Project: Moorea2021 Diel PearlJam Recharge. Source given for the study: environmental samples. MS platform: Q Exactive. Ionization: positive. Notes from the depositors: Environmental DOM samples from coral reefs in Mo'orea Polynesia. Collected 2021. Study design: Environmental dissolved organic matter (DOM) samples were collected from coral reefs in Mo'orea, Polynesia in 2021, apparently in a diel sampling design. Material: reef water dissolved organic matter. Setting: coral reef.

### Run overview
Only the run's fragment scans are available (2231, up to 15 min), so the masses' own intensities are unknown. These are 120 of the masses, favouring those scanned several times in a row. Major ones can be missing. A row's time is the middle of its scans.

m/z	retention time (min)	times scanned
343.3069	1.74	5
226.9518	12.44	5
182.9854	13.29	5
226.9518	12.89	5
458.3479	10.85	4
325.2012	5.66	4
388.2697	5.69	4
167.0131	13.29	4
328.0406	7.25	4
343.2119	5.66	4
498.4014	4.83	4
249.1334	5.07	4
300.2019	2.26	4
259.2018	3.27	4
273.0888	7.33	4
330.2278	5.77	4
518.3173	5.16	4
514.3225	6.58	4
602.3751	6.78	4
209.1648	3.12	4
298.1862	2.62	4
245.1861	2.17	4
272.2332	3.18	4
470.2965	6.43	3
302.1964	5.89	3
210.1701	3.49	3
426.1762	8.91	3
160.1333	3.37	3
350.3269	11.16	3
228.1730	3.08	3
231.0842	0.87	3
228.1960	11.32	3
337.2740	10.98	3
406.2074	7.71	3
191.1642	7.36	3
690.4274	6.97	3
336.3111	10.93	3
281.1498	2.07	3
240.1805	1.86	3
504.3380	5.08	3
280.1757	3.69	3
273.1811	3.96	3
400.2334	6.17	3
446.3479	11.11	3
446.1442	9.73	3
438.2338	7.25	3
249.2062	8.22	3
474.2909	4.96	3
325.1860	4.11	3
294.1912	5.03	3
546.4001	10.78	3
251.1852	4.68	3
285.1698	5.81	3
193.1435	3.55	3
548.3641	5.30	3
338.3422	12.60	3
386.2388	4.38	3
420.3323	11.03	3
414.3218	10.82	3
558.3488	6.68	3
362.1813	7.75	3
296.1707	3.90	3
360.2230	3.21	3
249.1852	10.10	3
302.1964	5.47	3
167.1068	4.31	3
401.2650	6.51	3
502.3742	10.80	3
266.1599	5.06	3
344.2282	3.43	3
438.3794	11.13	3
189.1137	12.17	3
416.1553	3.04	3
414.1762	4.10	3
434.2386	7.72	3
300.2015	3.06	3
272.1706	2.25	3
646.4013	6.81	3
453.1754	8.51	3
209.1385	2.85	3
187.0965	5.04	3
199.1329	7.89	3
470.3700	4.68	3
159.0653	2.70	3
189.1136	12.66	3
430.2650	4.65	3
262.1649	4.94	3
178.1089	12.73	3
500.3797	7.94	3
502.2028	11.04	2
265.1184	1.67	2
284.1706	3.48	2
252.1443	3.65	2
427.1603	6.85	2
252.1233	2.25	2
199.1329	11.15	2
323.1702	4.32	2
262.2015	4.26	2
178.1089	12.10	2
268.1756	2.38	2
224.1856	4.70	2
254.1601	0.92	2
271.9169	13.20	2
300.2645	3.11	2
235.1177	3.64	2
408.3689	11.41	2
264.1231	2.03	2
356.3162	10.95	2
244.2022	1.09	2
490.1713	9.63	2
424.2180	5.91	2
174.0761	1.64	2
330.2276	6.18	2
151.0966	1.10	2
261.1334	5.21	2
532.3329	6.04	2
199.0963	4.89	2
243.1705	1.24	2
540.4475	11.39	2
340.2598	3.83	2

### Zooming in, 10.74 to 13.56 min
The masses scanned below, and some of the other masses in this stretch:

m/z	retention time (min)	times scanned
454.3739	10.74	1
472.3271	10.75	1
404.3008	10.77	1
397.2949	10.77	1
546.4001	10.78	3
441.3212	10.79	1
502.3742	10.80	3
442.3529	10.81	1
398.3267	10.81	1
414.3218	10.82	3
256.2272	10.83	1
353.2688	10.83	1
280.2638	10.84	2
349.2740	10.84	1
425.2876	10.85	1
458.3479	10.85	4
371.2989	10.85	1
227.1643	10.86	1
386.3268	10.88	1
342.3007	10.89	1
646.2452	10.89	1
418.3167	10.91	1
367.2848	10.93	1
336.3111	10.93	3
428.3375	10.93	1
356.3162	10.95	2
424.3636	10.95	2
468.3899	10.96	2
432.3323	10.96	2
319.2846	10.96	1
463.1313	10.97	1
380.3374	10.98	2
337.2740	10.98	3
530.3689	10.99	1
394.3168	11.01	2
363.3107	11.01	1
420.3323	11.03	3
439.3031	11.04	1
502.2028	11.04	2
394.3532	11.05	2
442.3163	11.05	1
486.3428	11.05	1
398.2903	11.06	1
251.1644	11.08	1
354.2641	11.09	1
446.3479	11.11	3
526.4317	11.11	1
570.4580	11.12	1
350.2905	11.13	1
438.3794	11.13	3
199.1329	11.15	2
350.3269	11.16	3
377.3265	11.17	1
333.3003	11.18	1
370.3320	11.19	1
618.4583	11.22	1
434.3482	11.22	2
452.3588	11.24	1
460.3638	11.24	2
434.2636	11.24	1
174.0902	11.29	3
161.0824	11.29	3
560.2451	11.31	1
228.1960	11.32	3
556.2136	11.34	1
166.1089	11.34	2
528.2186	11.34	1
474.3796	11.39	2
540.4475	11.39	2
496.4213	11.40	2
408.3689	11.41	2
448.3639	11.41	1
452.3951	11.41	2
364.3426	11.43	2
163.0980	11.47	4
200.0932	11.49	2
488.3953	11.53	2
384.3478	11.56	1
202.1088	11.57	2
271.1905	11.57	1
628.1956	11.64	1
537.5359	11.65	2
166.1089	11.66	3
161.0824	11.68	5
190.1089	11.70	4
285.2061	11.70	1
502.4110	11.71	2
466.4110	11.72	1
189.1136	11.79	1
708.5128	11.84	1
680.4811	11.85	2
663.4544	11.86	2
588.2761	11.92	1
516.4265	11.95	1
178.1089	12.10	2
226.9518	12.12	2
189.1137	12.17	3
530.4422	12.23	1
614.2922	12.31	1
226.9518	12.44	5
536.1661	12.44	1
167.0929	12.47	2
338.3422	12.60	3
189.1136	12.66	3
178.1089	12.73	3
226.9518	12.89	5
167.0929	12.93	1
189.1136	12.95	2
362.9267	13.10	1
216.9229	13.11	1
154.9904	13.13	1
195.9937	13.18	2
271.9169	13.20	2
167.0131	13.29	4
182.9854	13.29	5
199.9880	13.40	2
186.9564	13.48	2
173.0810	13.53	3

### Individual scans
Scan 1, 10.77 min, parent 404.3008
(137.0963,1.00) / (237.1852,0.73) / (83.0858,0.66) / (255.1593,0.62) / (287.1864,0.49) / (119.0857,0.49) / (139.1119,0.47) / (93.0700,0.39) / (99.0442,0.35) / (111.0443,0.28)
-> C21H42NO6+; most likely C21H38O6 as [M+NH4]+. No structure assigned.

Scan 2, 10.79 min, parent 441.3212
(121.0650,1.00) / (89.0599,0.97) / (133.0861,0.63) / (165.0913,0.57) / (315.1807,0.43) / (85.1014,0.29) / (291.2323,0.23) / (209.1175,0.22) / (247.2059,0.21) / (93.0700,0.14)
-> The ion is C25H45O6+. Likely class: Benzene and substituted derivatives.

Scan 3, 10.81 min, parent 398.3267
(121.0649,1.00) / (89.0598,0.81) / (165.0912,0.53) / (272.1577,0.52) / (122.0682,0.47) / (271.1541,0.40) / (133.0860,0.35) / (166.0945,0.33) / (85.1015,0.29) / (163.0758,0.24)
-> Best ion formula, uncertain: C23H44NO4+. This scan alone may not settle the call.

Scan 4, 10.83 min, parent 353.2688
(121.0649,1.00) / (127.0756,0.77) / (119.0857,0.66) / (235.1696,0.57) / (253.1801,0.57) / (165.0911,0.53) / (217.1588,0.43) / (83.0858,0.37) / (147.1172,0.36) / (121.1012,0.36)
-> Fragment formulas: 127.0756 C7H11O2+, 121.0649 C8H9O+. Best ion formula, uncertain: C21H37O4+.

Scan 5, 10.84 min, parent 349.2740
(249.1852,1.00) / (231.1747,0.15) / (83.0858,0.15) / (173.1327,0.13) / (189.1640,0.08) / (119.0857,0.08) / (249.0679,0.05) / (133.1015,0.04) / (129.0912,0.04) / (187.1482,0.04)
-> Fragments: 249.1852 C16H25O2+, 231.1747 C16H23O+, 189.1640 C14H21+, 173.1327 C13H17+, 119.0857 C9H11+, 83.0858 C6H11+. The ion is C22H37O3+.

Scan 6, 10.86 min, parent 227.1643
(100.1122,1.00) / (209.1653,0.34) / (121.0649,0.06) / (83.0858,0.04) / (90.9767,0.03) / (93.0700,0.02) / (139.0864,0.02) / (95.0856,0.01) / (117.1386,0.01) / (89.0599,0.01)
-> Best ion formula, uncertain: C13H23O3+. This spectrum alone may not be enough to confirm it. Some main peaks are unassigned, so the spectrum may be mixed.

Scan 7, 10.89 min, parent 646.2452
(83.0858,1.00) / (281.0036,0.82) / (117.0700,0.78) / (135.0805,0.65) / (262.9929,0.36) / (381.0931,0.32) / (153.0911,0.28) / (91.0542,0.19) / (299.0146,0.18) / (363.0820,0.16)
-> Formula candidates: C23H46NNaO16P+ 0.14. Low-mass fragments fit 135.0805 C9H11O+, 117.0700 C9H9+, 91.0542 C7H7+, 83.0858 C6H11+. Commonly read as 91.0542 (benzyl or tropylium), though other structures fit.

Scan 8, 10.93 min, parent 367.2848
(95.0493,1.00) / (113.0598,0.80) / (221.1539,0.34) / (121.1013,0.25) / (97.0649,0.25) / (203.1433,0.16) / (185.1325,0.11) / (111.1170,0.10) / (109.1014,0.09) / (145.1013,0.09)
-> Peaks explained: 113.0598 C6H9O2+, 95.0493 C6H7O+. The ion is C22H39O4+.

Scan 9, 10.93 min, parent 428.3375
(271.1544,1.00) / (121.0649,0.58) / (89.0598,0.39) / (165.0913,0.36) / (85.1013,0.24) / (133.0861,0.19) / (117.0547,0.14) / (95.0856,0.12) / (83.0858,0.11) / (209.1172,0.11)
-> Assigned ions: 271.1544 C14H23O5+, 165.0913 C10H13O2+, 121.0649 C8H9O+, 117.0547 C5H9O3+, 95.0856 C7H11+, 85.1013 C6H13+. C24H46NO5+; most likely C24H42O5 as [M+NH4]+. No structure assigned.

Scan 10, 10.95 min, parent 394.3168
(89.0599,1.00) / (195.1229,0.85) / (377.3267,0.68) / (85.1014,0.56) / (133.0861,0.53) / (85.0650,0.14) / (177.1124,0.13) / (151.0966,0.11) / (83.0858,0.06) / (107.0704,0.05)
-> Peaks explained: 195.1229 C8H19O5+, 177.1124 C8H17O4+, 133.0861 C6H13O3+, 89.0599 C4H9O2+, 85.1014 C6H13+, 85.0650 C5H9O+. C20H44NO6+; most likely C20H40O6 as [M+NH4]+. No structure assigned.

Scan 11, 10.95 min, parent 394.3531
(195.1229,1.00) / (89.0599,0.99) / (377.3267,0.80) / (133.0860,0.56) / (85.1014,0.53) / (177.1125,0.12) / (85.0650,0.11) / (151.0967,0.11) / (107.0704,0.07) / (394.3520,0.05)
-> C21H48NO5+; most likely C21H44O5 as [M+NH4]+. No structure assigned.
Candidates for C21H44O5 [M+NH4]+, with the chance of each:
- 2-[2-[2-(2-tridecoxyethoxy)ethoxy]ethoxy]ethanol, CCCCCCCCCCCCCOCCOCCOCCOCCO (39%)
- 2-[2-[2-[2-(11-methyldodecoxy)ethoxy]ethoxy]ethoxy]ethanol, CC(C)CCCCCCCCCCOCCOCCOCCOCCO (11%)
- CCCCCCCCCC(C)CCOCCOCCOCCOCCO (in silico) (3%)
- something else (47%)

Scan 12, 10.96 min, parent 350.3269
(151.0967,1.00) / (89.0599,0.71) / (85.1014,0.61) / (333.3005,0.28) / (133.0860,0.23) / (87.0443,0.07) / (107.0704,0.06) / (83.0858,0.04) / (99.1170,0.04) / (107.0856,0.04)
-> C19H44NO4+; most likely C19H40O4 as [M+NH4]+. No structure assigned.
Candidates for C19H40O4 [M+NH4]+, with the chance of each:
- 2-[2-(2-tridecoxyethoxy)ethoxy]ethanol, CCCCCCCCCCCCCOCCOCCOCCO (46%)
- 2-[2-[2-(11-methyldodecoxy)ethoxy]ethoxy]ethanol, CC(C)CCCCCCCCCCOCCOCCOCCO (5%)
- CCCCCCCCCCCCOCCCOCCOCCO (in silico) (3%)
- something else (46%)

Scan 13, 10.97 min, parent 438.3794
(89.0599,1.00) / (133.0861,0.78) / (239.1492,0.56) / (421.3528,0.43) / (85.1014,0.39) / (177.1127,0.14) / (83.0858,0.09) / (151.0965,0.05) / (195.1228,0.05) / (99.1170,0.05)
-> Fragment formulas: 421.3528 C23H49O6+, 239.1492 C10H23O6+, 85.1014 C6H13+. C23H52NO6+; most likely C23H48O6 as [M+NH4]+. No structure assigned.

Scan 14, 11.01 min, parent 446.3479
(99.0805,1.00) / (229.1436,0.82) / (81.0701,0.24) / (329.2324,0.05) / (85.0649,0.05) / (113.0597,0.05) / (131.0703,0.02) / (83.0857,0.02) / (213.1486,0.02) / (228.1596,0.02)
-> Fragment formulas: 229.1436 C12H21O4+, 99.0805 C6H11O+, 81.0701 C6H9+. The ion is C24H48NO6+.

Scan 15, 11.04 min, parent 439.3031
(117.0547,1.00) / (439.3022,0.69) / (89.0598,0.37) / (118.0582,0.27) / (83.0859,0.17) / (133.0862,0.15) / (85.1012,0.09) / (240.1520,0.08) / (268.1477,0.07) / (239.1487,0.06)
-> Best ion formula, uncertain: C23H44NaO6+. This ion alone may not settle the call.

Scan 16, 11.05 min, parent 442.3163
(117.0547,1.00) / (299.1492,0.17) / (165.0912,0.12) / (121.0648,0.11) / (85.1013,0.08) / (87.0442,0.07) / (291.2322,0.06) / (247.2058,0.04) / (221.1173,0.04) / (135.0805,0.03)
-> C24H44NO6+; most likely C24H40O6 as [M+NH4]+. No structure assigned.
Candidates for C24H40O6 [M+NH4]+, with the chance of each:
- CCCCCCCCCc1ccc(OCCOCCOCCOCC(=O)OC)cc1 (43%)
- CCCCCCC(C)(C)c1ccc(OCCOCCOCCOCC(=O)OC)cc1 (in silico) (4%)
- something else (53%)

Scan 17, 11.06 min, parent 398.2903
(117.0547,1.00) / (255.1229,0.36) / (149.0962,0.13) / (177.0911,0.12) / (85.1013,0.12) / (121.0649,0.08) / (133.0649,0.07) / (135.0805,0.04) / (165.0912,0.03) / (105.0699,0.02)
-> Peaks explained: 255.1229 C13H19O5+, 117.0547 C5H9O3+. The ion is C22H40NO5+.

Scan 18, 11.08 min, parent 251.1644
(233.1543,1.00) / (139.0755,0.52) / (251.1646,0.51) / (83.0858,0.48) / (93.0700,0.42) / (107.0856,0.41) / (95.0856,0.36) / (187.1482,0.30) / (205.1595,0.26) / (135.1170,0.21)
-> Fragments: 233.1543 C15H21O2+, 139.0755 C8H11O2+, 93.0700 C7H9+, 83.0858 C6H11+. C15H23O3+; most likely C15H22O3 as [M+H]+. No structure assigned.
Candidates for C15H22O3 [M+H]+, with the chance of each:
- 4-(4-formylcyclohexanecarbonyl)cyclohexane-1-carbaldehyde, O=CC1CCC(C(=O)C2CCC(C=O)CC2)CC1 (8%)
- 3-(3-formylcyclohexanecarbonyl)cyclohexane-1-carbaldehyde, O=CC1CCCC(C(=O)C2CCCC(C=O)C2)C1 (7%)
- CC=CC1OC(=O)C2(CCCCC2)C(=O)C1(C)C (3%)
- 3-(4-formylcyclohexanecarbonyl)cyclohexane-1-carbaldehyde, O=CC1CCC(C(=O)C2CCCC(C=O)C2)CC1 (3%)
- something else (79%)

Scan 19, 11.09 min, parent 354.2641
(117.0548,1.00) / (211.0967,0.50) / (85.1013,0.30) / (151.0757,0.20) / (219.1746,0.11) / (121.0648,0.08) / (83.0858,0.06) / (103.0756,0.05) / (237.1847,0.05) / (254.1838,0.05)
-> C20H36NO4+; most likely C20H32O4 as [M+NH4]+. No structure assigned.

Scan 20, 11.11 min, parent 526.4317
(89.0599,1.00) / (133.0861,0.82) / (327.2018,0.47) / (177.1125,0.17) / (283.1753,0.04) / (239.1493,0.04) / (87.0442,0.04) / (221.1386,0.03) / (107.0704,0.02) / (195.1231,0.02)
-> C27H60NO8+; most likely C27H56O8 as [M+NH4]+. No structure assigned.
Candidates for C27H56O8 [M+NH4]+, with the chance of each:
- CCCCCCCCCCCCCOCCOCCOCCOCCOCCOCCOCCO (19%)
- CCCCCCCCCCCC(C)OCCOCCOCCOCCOCCOCCOCCO (in silico) (10%)
- something else (71%)

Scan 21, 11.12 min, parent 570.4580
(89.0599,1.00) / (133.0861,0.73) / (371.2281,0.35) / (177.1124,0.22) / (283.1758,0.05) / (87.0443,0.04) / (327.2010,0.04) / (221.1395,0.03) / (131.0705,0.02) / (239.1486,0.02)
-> C29H64NO9+; most likely C29H60O9 as [M+NH4]+. No structure assigned.
Candidates for C29H60O9 [M+NH4]+, with the chance of each:
- CCCCCCCCCCCC(C)OCCOCCOCCOCCOCCOCCOCCOCCO (26%)
- CCCCCCCCCCCCCOCCOCCOCCOCCOCCOCCOCCOCCO (14%)
- CCCCCCCCCCC(CC)OCCOCCOCCOCCOCCOCCOCCOCCO (in silico) (4%)
- CCCCCCC(CCCCCC)OCCOCCOCCOCCOCCOCCOCCOCCO (in silico) (3%)
- something else (53%)

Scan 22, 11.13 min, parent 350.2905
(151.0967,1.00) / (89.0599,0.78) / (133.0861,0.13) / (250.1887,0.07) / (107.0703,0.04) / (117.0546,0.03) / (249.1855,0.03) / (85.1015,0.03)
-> Best ion formula, uncertain: C18H40NO5+.

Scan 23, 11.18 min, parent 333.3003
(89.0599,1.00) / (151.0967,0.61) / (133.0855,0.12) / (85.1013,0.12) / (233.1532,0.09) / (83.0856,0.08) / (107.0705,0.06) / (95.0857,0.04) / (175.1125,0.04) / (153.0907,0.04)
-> This mass peaks at the same time as that of scan 12, and together they fit one molecule, C19H40O4, as [M+NH4]+ there and [M+H]+ here. [M+H]+ of C19H40O4; a weak lead is 2-[2-(2-tridecoxyethoxy)ethoxy]ethanol, CCCCCCCCCCCCCOCCOCCOCCO or something close to it. Likely class: Organooxygen compounds.

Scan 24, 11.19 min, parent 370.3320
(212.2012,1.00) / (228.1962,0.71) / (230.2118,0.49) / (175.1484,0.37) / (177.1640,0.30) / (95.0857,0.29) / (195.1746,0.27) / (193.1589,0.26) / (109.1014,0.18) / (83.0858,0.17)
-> Assigned product ions: 230.2118 C13H28NO2+, 228.1962 C13H26NO2+, 212.2012 C13H26NO+, 177.1640 C13H21+, 175.1484 C13H19+, 95.0857 C7H11+. Best ion formula, uncertain: C22H44NO3+.

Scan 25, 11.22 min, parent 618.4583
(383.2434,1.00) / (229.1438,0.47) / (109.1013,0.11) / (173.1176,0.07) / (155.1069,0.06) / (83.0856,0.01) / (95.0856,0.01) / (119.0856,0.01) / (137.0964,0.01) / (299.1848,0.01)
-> Low-mass fragments fit 173.1176 C9H17O3+, 155.1069 C9H15O2+, 109.1013 C8H13+.

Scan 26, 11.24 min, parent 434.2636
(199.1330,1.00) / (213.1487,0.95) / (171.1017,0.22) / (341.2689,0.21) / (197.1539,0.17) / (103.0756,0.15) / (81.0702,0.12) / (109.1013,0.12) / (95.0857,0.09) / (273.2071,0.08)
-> Low-mass fragments fit 171.1017 C9H15O3+, 109.1013 C8H13+, 103.0756 C5H11O2+, 95.0857 C7H11+, 81.0702 C6H9+.

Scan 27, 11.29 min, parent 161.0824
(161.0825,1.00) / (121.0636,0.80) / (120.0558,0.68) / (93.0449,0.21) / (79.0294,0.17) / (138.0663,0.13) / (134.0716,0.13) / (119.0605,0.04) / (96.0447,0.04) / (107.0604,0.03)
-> Peaks explained: 134.0716 C7H8N3+, 120.0558 C6H6N3+, 119.0605 C7H7N2+, 107.0604 C6H7N2+, 93.0449 C5H5N2+, 79.0294 C4H3N2+. The ion is C8H9N4+.

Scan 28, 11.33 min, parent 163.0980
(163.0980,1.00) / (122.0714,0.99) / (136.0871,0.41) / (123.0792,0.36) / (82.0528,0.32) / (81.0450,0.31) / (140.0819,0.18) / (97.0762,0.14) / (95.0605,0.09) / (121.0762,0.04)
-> Assigned ions: 136.0871 C7H10N3+, 122.0714 C6H8N3+, 81.0450 C4H5N2+. The ion is C8H11N4+.

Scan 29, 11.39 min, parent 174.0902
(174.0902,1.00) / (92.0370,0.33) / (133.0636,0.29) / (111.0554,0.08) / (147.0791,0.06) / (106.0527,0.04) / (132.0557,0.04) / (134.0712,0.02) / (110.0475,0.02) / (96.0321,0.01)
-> Losses from the precursor: HCN to 147.0791. Low-mass fragments fit 134.0712 C7H8N3+, 132.0557 C7H6N3+.

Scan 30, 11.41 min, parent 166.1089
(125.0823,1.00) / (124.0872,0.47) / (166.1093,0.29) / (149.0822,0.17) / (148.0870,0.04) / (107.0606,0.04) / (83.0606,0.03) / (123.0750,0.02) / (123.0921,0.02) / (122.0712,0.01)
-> The ion is C7H12N5+.

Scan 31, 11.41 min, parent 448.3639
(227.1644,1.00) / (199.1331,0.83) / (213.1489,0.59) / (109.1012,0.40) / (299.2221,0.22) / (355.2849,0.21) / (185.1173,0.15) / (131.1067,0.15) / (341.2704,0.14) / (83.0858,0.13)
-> Assigned ions: 227.1644 C13H23O3+, 213.1489 C12H21O3+, 199.1331 C11H19O3+. Best ion formula, uncertain: C24H50NO6+.

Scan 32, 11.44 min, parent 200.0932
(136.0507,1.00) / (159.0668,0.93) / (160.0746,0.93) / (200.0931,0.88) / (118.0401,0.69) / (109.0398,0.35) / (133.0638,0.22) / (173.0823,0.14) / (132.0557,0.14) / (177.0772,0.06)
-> Fragment formulas: 173.0823 C9H9N4+, 159.0668 C8H7N4+, 132.0557 C7H6N3+, 118.0401 C6H4N3+. The ion is C10H10N5+.

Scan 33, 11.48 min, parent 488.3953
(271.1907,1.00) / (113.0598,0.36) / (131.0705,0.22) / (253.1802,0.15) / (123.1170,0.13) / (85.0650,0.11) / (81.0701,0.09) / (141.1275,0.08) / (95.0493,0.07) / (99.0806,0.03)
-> The ion is C27H54NO6+.

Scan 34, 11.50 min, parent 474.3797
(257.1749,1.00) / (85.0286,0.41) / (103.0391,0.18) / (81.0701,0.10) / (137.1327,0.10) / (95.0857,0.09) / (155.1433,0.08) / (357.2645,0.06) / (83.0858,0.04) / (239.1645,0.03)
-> Best ion formula, uncertain: C26H52NO6+.

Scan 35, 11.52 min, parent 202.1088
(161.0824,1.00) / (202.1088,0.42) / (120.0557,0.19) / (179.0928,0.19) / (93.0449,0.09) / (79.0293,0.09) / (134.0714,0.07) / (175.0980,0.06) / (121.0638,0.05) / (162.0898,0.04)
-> Fragment formulas: 175.0980 C9H11N4+, 161.0824 C8H9N4+, 134.0714 C7H8N3+, 120.0557 C6H6N3+, 93.0449 C5H5N2+, 79.0293 C4H3N2+. The ion is C10H12N5+.

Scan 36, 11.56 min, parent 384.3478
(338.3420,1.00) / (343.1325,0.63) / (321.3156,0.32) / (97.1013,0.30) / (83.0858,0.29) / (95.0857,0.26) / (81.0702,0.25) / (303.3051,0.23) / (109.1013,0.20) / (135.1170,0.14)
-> C23H46NO3+; most likely C23H45NO3 as [M+H]+. No structure assigned.
Candidates for C23H45NO3 [M+H]+, with the chance of each:
- 23-amino-23-oxotricosanoic acid, NC(=O)CCCCCCCCCCCCCCCCCCCCCC(=O)O (14%)
- something else (86%)

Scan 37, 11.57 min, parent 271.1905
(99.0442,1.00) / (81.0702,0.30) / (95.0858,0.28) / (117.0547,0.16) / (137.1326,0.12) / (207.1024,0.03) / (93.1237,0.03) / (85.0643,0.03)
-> The ion is C15H27O4+.

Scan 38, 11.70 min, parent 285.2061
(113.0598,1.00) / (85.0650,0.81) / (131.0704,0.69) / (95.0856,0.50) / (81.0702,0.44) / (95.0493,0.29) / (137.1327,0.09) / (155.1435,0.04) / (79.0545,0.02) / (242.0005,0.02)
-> The ion is C16H29O4+.

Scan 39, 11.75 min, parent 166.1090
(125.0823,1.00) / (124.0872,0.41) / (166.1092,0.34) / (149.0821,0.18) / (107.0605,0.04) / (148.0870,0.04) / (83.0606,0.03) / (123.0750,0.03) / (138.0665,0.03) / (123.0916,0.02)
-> Assigned ions: 149.0821 C7H9N4+, 125.0823 C5H9N4+, 124.0872 C6H10N3+. The ion is C7H12N5+.

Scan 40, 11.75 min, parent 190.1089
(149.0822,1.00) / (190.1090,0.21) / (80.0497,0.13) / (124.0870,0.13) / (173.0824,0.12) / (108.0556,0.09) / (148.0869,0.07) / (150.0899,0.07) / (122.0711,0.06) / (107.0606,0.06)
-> Peaks explained: 149.0822 C7H9N4+, 80.0497 C5H6N+. The ion is C9H12N5+.

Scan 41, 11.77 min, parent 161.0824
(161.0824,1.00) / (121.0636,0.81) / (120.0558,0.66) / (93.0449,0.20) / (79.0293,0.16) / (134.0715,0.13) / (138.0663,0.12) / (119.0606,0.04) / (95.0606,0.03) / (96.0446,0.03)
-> The ion is C8H9N4+.

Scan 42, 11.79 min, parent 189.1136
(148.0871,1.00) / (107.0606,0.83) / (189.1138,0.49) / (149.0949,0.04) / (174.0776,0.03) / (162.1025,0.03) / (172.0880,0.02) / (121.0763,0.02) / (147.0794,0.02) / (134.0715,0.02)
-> The ion is C10H13N4+.

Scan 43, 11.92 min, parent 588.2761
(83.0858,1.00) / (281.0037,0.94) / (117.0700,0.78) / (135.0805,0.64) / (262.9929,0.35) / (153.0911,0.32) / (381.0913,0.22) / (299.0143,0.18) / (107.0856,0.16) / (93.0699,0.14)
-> Low-mass fragments fit 135.0805 C9H11O+, 117.0700 C9H9+, 107.0856 C8H11+, 93.0699 C7H9+, 83.0858 C6H11+.

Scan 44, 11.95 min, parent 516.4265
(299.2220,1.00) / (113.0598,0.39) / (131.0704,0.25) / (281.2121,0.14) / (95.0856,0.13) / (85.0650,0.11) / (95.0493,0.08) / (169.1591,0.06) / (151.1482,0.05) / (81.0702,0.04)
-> Best ion formula, uncertain: C29H58NO6+.

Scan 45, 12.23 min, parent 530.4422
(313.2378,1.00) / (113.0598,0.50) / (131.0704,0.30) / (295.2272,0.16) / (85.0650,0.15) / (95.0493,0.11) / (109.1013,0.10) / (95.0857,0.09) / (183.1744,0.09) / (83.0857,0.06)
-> Best ion formula, uncertain: C30H60NO6+.

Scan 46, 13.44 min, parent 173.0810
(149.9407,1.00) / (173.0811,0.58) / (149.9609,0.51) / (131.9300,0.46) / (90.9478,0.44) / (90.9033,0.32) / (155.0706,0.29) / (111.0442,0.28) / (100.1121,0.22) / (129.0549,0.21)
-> Best ion formula, uncertain: C8H13O4+. Possibly formed in the source. Some main peaks are unassigned, so the spectrum may be mixed.

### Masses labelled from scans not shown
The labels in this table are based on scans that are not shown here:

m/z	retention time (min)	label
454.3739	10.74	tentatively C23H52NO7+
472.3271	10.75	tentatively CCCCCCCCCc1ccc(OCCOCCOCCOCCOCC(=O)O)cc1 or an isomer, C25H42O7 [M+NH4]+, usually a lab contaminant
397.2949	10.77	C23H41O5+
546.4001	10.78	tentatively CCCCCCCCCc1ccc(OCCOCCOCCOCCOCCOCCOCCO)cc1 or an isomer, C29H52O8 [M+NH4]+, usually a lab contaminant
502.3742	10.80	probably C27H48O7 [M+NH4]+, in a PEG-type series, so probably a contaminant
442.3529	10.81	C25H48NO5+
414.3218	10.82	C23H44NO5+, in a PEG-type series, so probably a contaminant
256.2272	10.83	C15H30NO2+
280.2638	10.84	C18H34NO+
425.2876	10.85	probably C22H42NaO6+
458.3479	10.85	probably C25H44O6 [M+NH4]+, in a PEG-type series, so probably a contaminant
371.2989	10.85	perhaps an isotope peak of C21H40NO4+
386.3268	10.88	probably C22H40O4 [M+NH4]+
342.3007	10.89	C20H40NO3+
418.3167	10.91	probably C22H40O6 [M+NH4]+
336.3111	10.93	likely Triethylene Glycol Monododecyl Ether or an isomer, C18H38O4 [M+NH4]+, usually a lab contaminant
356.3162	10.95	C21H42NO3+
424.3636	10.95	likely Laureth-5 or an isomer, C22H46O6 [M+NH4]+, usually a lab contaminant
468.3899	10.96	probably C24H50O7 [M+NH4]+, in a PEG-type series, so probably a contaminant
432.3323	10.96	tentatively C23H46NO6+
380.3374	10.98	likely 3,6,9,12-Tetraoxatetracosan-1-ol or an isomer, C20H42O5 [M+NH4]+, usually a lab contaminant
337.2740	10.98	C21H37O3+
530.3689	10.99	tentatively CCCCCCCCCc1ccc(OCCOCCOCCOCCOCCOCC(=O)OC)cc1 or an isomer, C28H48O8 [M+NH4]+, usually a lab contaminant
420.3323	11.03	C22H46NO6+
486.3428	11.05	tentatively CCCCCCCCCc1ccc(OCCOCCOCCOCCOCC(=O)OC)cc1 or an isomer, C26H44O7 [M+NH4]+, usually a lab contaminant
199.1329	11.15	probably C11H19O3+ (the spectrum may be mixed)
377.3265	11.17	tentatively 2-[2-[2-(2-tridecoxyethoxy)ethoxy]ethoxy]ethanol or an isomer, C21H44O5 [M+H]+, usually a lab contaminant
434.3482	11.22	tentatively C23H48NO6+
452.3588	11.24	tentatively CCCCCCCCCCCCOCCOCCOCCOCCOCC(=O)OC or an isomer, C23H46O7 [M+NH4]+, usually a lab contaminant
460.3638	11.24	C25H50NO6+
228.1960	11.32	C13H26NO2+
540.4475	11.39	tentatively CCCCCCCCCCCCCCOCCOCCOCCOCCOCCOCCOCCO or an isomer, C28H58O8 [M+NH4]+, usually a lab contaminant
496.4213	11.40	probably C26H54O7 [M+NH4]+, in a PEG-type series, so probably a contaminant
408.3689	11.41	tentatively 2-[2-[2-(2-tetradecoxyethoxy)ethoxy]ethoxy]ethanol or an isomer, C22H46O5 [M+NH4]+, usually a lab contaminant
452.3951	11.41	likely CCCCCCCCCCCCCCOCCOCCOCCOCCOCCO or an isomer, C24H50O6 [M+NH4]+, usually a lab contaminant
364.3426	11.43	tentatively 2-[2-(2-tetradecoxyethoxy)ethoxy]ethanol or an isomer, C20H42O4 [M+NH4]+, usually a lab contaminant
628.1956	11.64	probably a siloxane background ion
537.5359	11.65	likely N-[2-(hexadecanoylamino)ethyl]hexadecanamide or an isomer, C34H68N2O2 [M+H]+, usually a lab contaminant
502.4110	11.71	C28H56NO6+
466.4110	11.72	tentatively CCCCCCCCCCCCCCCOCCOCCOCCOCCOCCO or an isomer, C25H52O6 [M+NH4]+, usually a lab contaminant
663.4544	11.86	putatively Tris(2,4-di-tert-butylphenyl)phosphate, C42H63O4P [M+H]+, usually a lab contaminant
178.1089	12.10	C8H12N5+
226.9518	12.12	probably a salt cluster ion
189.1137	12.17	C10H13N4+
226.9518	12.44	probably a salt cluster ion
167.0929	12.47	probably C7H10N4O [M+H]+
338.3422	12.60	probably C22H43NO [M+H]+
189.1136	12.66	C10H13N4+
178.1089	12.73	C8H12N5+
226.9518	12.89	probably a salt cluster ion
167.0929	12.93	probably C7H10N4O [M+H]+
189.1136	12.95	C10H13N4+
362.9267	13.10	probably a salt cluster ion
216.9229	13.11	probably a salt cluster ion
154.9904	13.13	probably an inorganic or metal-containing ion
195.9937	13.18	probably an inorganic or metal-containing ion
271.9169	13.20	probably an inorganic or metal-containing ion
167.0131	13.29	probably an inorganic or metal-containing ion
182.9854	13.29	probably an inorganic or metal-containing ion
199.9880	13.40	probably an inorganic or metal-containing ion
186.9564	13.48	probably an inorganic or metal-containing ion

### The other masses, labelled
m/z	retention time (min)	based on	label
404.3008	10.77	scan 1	probably C21H38O6 [M+NH4]+
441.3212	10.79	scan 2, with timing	probably [M+H]+ of the molecule that gives 458.3479 (C25H44O6), in a PEG-type series, so probably a contaminant
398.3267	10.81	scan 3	tentatively C23H44NO4+
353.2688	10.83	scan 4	tentatively C21H37O4+
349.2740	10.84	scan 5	C22H37O3+
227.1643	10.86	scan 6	tentatively C13H23O3+ (the spectrum may be mixed)
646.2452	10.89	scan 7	unknown
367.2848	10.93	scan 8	C22H39O4+
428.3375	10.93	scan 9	probably C24H42O5 [M+NH4]+
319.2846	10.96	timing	probably [M+H]+ of the molecule that gives 336.3111 (likely Triethylene Glycol Monododecyl Ether or an isomer), usually a lab contaminant
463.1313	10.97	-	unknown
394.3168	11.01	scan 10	probably C20H40O6 [M+NH4]+
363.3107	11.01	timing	probably [M+H]+ of the molecule that gives 380.3374 (likely 3,6,9,12-Tetraoxatetracosan-1-ol or an isomer), usually a lab contaminant
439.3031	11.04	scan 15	tentatively C23H44NaO6+
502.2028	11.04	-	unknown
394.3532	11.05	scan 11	probably C21H44O5 [M+NH4]+, in a PEG-type series, so probably a contaminant
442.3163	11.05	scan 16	probably C24H40O6 [M+NH4]+, in a PEG-type series, so probably a contaminant
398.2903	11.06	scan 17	C22H40NO5+, in a PEG-type series, so probably a contaminant
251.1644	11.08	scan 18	probably C15H22O3 [M+H]+
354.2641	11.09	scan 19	probably C20H32O4 [M+NH4]+, in a PEG-type series, so probably a contaminant
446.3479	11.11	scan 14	C24H48NO6+
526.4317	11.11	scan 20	probably C27H56O8 [M+NH4]+, in a PEG-type series, so probably a contaminant
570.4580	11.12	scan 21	probably C29H60O9 [M+NH4]+, in a PEG-type series, so probably a contaminant
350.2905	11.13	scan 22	tentatively C18H40NO5+
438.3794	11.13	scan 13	probably C23H48O6 [M+NH4]+, in a PEG-type series, so probably a contaminant
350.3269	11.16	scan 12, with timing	probably [M+NH4]+ of the molecule that gives 333.3003 (tentatively 2-[2-(2-tridecoxyethoxy)ethoxy]ethanol or an isomer), usually a lab contaminant
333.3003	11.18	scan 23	tentatively 2-[2-(2-tridecoxyethoxy)ethoxy]ethanol or an isomer, C19H40O4 [M+H]+, usually a lab contaminant
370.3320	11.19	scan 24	tentatively C22H44NO3+
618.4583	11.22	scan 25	unknown
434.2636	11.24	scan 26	unknown
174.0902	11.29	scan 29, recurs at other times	unknown (perhaps background, or a peak's tail)
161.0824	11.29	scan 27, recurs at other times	C8H9N4+ (perhaps background, or a peak's tail)
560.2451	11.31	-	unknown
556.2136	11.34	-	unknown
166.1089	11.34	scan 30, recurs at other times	C7H12N5+ (perhaps background, or a peak's tail)
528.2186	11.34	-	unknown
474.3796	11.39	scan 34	tentatively C26H52NO6+
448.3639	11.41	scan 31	tentatively C24H50NO6+
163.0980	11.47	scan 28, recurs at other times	C8H11N4+ (perhaps background, or a peak's tail)
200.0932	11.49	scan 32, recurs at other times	C10H10N5+ (perhaps background, or a peak's tail)
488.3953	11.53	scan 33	C27H54NO6+
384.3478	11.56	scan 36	probably C23H45NO3 [M+H]+
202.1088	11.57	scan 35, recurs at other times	C10H12N5+ (perhaps background, or a peak's tail)
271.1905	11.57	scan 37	C15H27O4+
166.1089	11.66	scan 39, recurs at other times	C7H12N5+ (perhaps background, or a peak's tail)
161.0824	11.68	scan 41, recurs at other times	C8H9N4+ (perhaps background, or a peak's tail)
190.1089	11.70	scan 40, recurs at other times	C9H12N5+ (perhaps background, or a peak's tail)
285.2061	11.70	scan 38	C16H29O4+
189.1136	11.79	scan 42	C10H13N4+
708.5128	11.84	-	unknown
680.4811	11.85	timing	probably [M+NH4]+ of the molecule that gives 663.4544 (putatively Tris(2,4-di-tert-butylphenyl)phosphate), usually a lab contaminant
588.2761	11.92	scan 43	unknown
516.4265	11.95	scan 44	tentatively C29H58NO6+
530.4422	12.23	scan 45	tentatively C30H60NO6+
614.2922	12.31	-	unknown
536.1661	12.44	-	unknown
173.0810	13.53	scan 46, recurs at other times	tentatively C8H13O4+ (the spectrum may be mixed) (perhaps background, or a peak's tail)

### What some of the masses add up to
- At 10.85 min, 2 masses probably come from one molecule, C25H44O6, in a PEG-type series, so probably a contaminant: 458.3479 [M+NH4]+ and 441.3212 [M+H]+.
- At 10.93 min, 2 masses probably come from one molecule, likely Triethylene Glycol Monododecyl Ether or an isomer (C18H38O4), usually a lab contaminant: 336.3111 [M+NH4]+ and 319.2846 [M+H]+.
- At 10.98 min, 2 masses probably come from one molecule, likely 3,6,9,12-Tetraoxatetracosan-1-ol or an isomer (C20H42O5), usually a lab contaminant: 380.3374 [M+NH4]+ and 363.3107 [M+H]+.
- At 11.18 min, 2 masses probably come from one molecule, tentatively 2-[2-(2-tridecoxyethoxy)ethoxy]ethanol or an isomer (C19H40O4), usually a lab contaminant: 333.3003 [M+H]+ and 350.3269 [M+NH4]+.
- At 11.86 min, 2 masses probably come from one molecule, putatively Tris(2,4-di-tert-butylphenyl)phosphate (C42H63O4P), usually a lab contaminant: 663.4544 [M+H]+ and 680.4811 [M+NH4]+.